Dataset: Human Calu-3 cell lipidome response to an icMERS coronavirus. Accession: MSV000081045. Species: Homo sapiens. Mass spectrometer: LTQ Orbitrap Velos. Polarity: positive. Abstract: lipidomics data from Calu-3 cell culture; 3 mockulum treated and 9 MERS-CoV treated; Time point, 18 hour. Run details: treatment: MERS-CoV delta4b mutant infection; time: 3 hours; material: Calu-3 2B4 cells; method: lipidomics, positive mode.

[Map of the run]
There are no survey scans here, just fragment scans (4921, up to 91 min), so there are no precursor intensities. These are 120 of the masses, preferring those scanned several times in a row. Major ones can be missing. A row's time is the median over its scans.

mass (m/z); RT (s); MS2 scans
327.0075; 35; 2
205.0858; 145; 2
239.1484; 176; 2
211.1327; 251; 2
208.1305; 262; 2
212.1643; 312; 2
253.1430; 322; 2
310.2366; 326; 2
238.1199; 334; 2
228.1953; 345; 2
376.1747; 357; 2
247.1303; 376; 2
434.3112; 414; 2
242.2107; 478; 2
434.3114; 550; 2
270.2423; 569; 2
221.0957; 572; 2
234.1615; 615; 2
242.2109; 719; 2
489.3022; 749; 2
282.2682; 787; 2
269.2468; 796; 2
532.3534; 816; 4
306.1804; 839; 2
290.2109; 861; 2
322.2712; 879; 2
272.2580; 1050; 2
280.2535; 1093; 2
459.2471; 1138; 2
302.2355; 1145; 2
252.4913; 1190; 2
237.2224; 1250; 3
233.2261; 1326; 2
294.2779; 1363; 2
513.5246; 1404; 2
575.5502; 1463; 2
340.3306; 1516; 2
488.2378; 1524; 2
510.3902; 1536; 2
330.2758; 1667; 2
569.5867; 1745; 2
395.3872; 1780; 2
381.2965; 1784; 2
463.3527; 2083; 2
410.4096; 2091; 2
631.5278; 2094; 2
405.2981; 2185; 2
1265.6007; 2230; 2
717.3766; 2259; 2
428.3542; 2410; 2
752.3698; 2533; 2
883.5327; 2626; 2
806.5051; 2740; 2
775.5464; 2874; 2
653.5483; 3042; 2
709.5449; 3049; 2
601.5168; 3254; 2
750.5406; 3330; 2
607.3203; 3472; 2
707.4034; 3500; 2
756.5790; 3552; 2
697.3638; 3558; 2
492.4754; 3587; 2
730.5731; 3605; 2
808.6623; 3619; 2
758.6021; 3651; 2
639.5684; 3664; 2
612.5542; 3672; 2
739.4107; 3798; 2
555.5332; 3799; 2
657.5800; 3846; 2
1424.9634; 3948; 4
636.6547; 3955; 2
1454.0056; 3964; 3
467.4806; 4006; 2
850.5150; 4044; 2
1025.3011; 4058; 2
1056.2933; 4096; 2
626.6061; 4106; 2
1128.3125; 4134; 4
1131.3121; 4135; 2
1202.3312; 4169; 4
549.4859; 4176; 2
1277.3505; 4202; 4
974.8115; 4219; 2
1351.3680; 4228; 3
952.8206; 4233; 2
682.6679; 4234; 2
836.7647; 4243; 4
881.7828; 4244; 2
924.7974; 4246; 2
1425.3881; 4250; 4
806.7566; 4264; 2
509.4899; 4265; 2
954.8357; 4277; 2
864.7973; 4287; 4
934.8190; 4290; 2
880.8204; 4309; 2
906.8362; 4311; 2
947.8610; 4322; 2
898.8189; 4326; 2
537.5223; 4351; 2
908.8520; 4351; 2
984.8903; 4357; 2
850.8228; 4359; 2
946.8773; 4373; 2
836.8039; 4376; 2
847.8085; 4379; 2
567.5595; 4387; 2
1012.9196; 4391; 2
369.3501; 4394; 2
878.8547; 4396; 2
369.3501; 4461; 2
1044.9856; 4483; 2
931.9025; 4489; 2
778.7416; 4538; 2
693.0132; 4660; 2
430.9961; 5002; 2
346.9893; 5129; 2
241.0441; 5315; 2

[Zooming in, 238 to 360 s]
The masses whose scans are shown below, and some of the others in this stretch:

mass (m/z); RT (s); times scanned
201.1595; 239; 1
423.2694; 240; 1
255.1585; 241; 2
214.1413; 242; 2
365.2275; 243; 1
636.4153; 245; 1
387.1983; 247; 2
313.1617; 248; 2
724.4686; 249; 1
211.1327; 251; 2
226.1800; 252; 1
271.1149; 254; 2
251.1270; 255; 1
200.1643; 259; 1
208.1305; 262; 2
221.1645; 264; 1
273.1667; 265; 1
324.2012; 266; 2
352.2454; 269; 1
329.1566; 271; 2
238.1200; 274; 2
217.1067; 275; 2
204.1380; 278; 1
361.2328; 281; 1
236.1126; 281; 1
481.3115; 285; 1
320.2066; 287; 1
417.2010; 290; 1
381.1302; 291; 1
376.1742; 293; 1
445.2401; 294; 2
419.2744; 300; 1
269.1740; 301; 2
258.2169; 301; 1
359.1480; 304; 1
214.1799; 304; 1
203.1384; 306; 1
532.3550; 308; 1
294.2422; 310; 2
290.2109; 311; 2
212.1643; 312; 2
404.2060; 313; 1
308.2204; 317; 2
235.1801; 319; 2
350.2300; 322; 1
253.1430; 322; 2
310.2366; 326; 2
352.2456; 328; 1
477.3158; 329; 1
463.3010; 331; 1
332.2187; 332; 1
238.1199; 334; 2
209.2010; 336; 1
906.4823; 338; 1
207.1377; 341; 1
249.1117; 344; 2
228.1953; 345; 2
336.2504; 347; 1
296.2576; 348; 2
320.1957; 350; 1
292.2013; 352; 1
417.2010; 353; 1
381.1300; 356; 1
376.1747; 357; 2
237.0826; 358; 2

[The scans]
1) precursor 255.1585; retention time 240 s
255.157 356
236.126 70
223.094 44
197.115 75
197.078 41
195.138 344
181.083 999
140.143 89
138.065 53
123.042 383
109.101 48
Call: Tentative composition C12H24NaO4+. Estimated probability 0.69.
Assigned peaks:
m/z 109.101 C8H13+
m/z 123.042 C5H8NaO2+
m/z 181.083 C8H14NaO3+ loss of C4H10O
m/z 195.138 C12H19O2+
m/z 197.078 C8H14NaO4+ loss of C4H10
m/z 197.115 C9H18NaO3+ loss of C3H6O
m/z 255.157 precursor

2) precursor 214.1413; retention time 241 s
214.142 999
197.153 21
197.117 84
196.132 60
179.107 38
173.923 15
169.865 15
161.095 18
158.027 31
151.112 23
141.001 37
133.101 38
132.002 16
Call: Losses from the precursor: H2O to 196.132.

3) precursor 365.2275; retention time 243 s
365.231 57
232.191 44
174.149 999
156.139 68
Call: Ranked ion formulas (unconfirmed): C16H33N2O7+ 0.66. Under C16H33N2O7+: assigned ions: 232.191 C12H26NO3+, 174.149 C9H20NO2+, 156.139 C9H18NO+.

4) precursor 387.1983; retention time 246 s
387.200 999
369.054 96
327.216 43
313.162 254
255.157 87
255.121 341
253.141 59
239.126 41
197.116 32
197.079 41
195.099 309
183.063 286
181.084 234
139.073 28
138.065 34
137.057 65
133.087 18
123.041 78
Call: C17H32NaO8+; most likely C17H32O8 as [M+Na]+. No structure assigned. Estimated probability 0.85.
Assigned peaks:
m/z 123.041 C5H8NaO2+
m/z 133.087 C6H13O3+
m/z 137.057 C6H10NaO2+
m/z 139.073 C6H12NaO2+
m/z 181.084 C8H14NaO3+
m/z 183.063 C7H12NaO4+
m/z 195.099 C9H16NaO3+
m/z 197.079 C8H14NaO4+
m/z 197.116 C9H18NaO3+
m/z 239.126 C11H20NaO4+
m/z 253.141 C12H22NaO4+
m/z 255.121 C11H20NaO5+
m/z 255.157 C12H24NaO4+
m/z 313.162 C14H26NaO6+ loss of C3H6O2
m/z 387.200 precursor

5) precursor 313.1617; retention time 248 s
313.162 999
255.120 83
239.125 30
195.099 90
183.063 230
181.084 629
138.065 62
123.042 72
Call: C14H26NaO6+; most likely C14H26O6 as [M+Na]+. No structure assigned. Estimated probability 0.87.
Assigned peaks:
m/z 123.042 C5H8NaO2+
m/z 181.084 C8H14NaO3+
m/z 183.063 C7H12NaO4+
m/z 195.099 C9H16NaO3+
m/z 239.125 C11H20NaO4+ loss of C3H6O2
m/z 255.120 C11H20NaO5+ loss of C3H6O
m/z 313.162 precursor

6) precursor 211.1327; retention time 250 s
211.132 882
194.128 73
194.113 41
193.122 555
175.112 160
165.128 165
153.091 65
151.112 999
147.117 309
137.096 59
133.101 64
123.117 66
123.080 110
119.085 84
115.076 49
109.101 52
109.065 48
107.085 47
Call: C12H19O3+; most likely C12H18O3 as [M+H]+. No structure assigned. Estimated probability 0.84.
Assigned peaks:
m/z 107.085 C8H11+
m/z 109.065 C7H9O+
m/z 109.101 C8H13+
m/z 115.076 C6H11O2+ loss of C6H8O
m/z 119.085 C9H11+ loss of C3H8O3
m/z 123.080 C8H11O+ loss of C4H8O2
m/z 123.117 C9H15+ loss of C3H4O3
m/z 133.101 C10H13+ loss of C2H6O3
m/z 137.096 C9H13O+ loss of C3H6O2
m/z 147.117 C11H15+ loss of CH2O2 + H2O
m/z 151.112 C10H15O+ loss of C2H4O2
m/z 153.091 C9H13O2+ loss of C3H6O
m/z 165.128 C11H17O+ loss of CH2O2
m/z 175.112 C12H15O+ loss of 2 H2O
m/z 193.122 C12H17O2+ loss of H2O
m/z 211.132 precursor

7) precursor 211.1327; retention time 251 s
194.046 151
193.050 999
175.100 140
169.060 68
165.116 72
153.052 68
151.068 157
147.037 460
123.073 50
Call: The ion is C12H19O3+. This scan alone may not settle the call. Some main peaks are unassigned, so the spectrum may be mixed.

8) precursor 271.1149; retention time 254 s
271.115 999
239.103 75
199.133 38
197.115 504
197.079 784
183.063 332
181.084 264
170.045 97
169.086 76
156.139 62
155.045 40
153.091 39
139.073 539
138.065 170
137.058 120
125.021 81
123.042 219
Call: Losses from the precursor: C2H2O3 to 197.115, C5H8O4 to 139.073.

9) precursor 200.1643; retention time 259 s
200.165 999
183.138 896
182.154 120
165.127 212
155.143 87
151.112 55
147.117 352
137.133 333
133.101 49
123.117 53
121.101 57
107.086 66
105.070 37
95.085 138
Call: The ion is C11H22NO2+. Estimated probability 0.97.
Assigned peaks:
m/z 95.085 C7H11+
m/z 105.070 C8H9+
m/z 107.086 C8H11+
m/z 121.101 C9H13+
m/z 123.117 C9H15+ loss of C2H7NO2
m/z 133.101 C10H13+
m/z 137.133 C10H17+ loss of CH5NO2
m/z 147.117 C11H15+ loss of 2 H2O + NH3
m/z 151.112 C10H15O+
m/z 155.143 C10H19O+ loss of CH3NO
m/z 165.127 C11H17O+ loss of H2O + NH3
m/z 182.154 C11H20NO+ loss of H2O
m/z 183.138 C11H19O2+ loss of NH3
m/z 200.165 precursor

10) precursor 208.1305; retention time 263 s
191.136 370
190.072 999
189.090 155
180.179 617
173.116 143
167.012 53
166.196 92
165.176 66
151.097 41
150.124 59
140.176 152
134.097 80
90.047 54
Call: Small ions: 150.124 C5H16N3O2+, 134.097 C9H12N+.

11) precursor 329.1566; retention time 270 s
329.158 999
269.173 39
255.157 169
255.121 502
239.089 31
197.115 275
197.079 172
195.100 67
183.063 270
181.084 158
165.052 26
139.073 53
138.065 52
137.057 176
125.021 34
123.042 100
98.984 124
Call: Losses from the precursor: C2H2O3 to 255.157, C5H8O4 to 197.115. Ranked ion formulas (unconfirmed): C14H26NaO7+ 0.11.

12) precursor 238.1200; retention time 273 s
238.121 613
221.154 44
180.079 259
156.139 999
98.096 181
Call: Small ions: 156.139 C9H18NO+, 98.096 C6H12N+. Ranked ion formulas (unconfirmed): C9H21NO4P+ 0.15.

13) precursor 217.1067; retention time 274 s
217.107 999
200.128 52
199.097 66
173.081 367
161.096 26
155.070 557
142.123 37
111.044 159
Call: Tentative composition C10H17O5+. The call may need more than this one scan. Estimated probability 0.63.
Assigned peaks:
m/z 111.044 C6H7O2+
m/z 155.070 C8H11O3+ loss of C2H6O2
m/z 173.081 C8H13O4+ loss of C2H4O
m/z 199.097 C10H15O4+ loss of H2O
m/z 217.107 precursor
Possible structures (probability):
Lactone G (AA-DEG), O=C1CCCCC(=O)OCCOCCO1 as [M+H]+, p=0.23
bis(2-hydroxyethyl) hexanedioate, O=C(CCCCC(=O)OCCO)OCCO as [M+H-H2O]+, p=0.09
other, p=0.68

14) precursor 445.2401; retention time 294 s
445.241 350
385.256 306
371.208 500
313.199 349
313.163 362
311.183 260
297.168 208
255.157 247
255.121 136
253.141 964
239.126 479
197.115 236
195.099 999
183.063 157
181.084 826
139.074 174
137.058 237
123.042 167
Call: Tentative composition C20H38NaO9+. Estimated probability 0.69.
Assigned peaks:
m/z 123.042 C5H8NaO2+
m/z 137.058 C6H10NaO2+
m/z 139.074 C6H12NaO2+
m/z 181.084 C8H14NaO3+
m/z 183.063 C7H12NaO4+
m/z 195.099 C9H16NaO3+
m/z 197.115 C9H18NaO3+
m/z 239.126 C11H20NaO4+
m/z 253.141 C12H22NaO4+
m/z 255.121 C11H20NaO5+
m/z 255.157 C12H24NaO4+
m/z 297.168 C14H26NaO5+
m/z 311.183 C15H28NaO5+
m/z 313.163 C14H26NaO6+
m/z 313.199 C15H30NaO5+
m/z 371.208 C19H31O7+
m/z 445.241 precursor

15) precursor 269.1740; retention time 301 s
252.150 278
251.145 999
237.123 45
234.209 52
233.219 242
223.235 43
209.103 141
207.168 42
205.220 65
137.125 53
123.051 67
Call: The ion is C15H25O4+. This scan alone may not settle the call. Some main peaks are unassigned, so the spectrum may be mixed.

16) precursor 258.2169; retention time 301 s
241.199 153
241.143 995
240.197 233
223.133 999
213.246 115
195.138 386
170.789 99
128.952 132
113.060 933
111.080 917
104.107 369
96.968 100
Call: Tentative composition C13H28N3O2+. The call may need more than this one scan.

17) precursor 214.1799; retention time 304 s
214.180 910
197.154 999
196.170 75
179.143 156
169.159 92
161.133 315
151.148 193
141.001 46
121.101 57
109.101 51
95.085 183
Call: The ion is C12H24NO2+. Estimated probability 0.99.
Assigned peaks:
m/z 95.085 C7H11+
m/z 109.101 C8H13+
m/z 121.101 C9H13+
m/z 151.148 C11H19+ loss of CH5NO2
m/z 161.133 C12H17+ loss of 2 H2O + NH3
m/z 169.159 C11H21O+ loss of CH3NO
m/z 179.143 C12H19O+ loss of H2O + NH3
m/z 196.170 C12H22NO+ loss of H2O
m/z 197.154 C12H21O2+ loss of NH3
m/z 214.180 precursor

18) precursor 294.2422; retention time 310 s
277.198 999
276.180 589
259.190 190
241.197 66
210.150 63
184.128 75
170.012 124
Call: Tentative composition C18H32NO2+. Some main peaks are unassigned, so the spectrum may be mixed.

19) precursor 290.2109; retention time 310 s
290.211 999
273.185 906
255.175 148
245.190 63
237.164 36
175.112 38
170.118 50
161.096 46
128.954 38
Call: The ion is C18H28NO2+. Estimated probability 1.00.
Assigned peaks:
m/z 161.096 C11H13O+
m/z 170.118 C9H16NO2+
m/z 175.112 C12H15O+
m/z 237.164 C18H21+ loss of 2 H2O + NH3
m/z 245.190 C17H25O+ loss of CH3NO
m/z 255.175 C18H23O+ loss of H2O + NH3
m/z 273.185 C18H25O2+ loss of NH3
m/z 290.211 precursor

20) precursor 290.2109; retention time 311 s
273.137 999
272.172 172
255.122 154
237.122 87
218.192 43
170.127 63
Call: The ion is C18H28NO2+. This scan alone may not settle the call. Some main peaks are unassigned, so the spectrum may be mixed.

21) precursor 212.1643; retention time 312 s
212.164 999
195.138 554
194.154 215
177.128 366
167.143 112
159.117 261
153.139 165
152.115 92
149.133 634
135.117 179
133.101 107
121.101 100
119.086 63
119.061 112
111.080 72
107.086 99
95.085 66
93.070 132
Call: The ion is C12H22NO2+. Estimated probability 0.98.
Assigned peaks:
m/z 93.070 C7H9+
m/z 95.085 C7H11+
m/z 107.086 C8H11+
m/z 111.080 C7H11O+
m/z 119.086 C9H11+
m/z 121.101 C9H13+ loss of C3H9NO2
m/z 133.101 C10H13+
m/z 135.117 C10H15+ loss of C2H7NO2
m/z 149.133 C11H17+ loss of CH5NO2
m/z 159.117 C12H15+ loss of 2 H2O + NH3
m/z 167.143 C11H19O+ loss of CH3NO
m/z 177.128 C12H17O+ loss of H2O + NH3
m/z 194.154 C12H20NO+ loss of H2O
m/z 195.138 C12H19O2+ loss of NH3
m/z 212.164 precursor

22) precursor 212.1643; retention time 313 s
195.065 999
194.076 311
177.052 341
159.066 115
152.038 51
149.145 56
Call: The ion is C12H22NO2+. This scan alone may not settle the call. Some main peaks are unassigned, so the spectrum may be mixed.

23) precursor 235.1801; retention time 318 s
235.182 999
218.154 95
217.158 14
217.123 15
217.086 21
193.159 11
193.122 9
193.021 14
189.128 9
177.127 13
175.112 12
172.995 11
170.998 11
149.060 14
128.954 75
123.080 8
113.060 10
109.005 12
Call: Tentative composition C14H23N2O+.

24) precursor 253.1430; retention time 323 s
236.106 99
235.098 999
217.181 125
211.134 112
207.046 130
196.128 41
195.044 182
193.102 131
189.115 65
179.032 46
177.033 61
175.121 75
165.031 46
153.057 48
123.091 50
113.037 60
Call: The ion is C14H21O4+. This scan alone may not settle the call. Some main peaks are unassigned, so the spectrum may be mixed.

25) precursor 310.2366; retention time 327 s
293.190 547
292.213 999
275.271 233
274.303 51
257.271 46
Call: The ion is C18H32NO3+. This scan alone may not settle the call. Some main peaks are unassigned, so the spectrum may be mixed.

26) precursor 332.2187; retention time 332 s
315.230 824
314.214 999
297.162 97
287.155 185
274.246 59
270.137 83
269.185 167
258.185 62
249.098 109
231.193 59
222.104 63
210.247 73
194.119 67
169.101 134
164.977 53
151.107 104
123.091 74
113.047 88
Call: Tentative composition C18H31NNaO3+. Another ion of the same compound would help confirm this. Some main peaks are unassigned, so the spectrum may be mixed.

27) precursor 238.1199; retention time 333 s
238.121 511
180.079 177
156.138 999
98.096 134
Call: Small ions: 156.138 C9H18NO+, 98.096 C6H12N+. Ranked ion formulas (unconfirmed): C9H21NO4P+ 0.19.

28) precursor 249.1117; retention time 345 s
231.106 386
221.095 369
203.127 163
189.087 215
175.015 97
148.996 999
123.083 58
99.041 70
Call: The ion is C14H17O4+. This scan alone may not settle the call. Some main peaks are unassigned, so the spectrum may be mixed.

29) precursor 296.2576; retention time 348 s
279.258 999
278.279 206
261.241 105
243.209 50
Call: The ion is C18H34NO2+. This scan alone may not settle the call.

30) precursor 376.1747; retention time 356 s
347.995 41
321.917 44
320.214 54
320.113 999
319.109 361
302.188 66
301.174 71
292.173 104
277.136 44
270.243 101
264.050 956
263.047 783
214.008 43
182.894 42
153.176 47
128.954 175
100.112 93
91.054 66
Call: Tentative composition C20H26NO6+. This scan alone may not settle the call. Estimated probability 0.80.
Assigned peaks:
m/z 91.054 C7H7+
m/z 264.050 C12H10NO6+
m/z 320.113 C16H18NO6+ loss of C4H8

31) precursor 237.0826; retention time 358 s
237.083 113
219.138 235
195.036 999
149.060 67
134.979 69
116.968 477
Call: Reads as inorganic or metal-containing ion. Estimated probability 0.54.

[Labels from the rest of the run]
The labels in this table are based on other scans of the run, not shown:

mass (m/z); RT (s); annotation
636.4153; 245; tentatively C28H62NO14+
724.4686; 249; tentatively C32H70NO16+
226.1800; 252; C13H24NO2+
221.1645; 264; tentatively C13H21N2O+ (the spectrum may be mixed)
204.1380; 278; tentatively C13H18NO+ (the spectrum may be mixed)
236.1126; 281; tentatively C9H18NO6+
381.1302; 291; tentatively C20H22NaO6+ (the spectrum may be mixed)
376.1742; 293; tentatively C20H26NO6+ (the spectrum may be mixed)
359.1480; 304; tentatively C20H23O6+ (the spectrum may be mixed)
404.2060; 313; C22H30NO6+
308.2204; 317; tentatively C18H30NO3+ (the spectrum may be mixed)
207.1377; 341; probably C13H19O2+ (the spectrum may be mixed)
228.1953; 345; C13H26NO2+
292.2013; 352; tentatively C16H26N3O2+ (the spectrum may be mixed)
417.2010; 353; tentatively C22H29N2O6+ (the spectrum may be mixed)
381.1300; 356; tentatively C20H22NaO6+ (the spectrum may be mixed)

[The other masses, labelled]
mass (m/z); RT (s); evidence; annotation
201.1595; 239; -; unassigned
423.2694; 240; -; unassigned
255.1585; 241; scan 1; tentatively C12H24NaO4+
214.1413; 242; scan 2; unassigned
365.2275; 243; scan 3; unassigned
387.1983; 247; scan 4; probably C17H32O8 [M+Na]+
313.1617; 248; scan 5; probably C14H26O6 [M+Na]+
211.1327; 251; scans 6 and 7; probably C12H18O3 [M+H]+
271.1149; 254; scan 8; unassigned
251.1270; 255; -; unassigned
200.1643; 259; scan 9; C11H22NO2+
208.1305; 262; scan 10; unassigned
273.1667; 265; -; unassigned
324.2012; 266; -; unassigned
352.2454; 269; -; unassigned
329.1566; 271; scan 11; unassigned
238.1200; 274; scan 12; unassigned
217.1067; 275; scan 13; tentatively C10H17O5+
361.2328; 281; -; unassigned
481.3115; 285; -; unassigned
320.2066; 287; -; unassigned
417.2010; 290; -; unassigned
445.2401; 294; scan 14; tentatively C20H38NaO9+
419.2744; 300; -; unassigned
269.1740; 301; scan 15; probably C15H25O4+ (the spectrum may be mixed)
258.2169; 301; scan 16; tentatively C13H28N3O2+
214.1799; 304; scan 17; C12H24NO2+
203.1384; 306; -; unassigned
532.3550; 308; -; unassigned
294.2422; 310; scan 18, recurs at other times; tentatively C18H32NO2+ (the spectrum may be mixed) (perhaps background, or a peak's tail)
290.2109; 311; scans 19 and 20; C18H28NO2+
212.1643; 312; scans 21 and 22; C12H22NO2+
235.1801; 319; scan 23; tentatively C14H23N2O+
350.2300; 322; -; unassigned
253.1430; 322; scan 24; probably C14H21O4+ (the spectrum may be mixed)
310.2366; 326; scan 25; probably C18H32NO3+ (the spectrum may be mixed)
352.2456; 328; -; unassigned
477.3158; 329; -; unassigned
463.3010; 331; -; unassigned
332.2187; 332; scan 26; tentatively C18H31NNaO3+ (the spectrum may be mixed)
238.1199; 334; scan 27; unassigned
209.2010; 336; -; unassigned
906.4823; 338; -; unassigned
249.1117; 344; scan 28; probably C14H17O4+ (the spectrum may be mixed)
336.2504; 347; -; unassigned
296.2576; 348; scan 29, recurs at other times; probably C18H34NO2+ (perhaps background, or a peak's tail)
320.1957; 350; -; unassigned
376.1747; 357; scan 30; tentatively C20H26NO6+
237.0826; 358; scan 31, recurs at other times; probably an inorganic or metal-containing ion (perhaps background, or a peak's tail)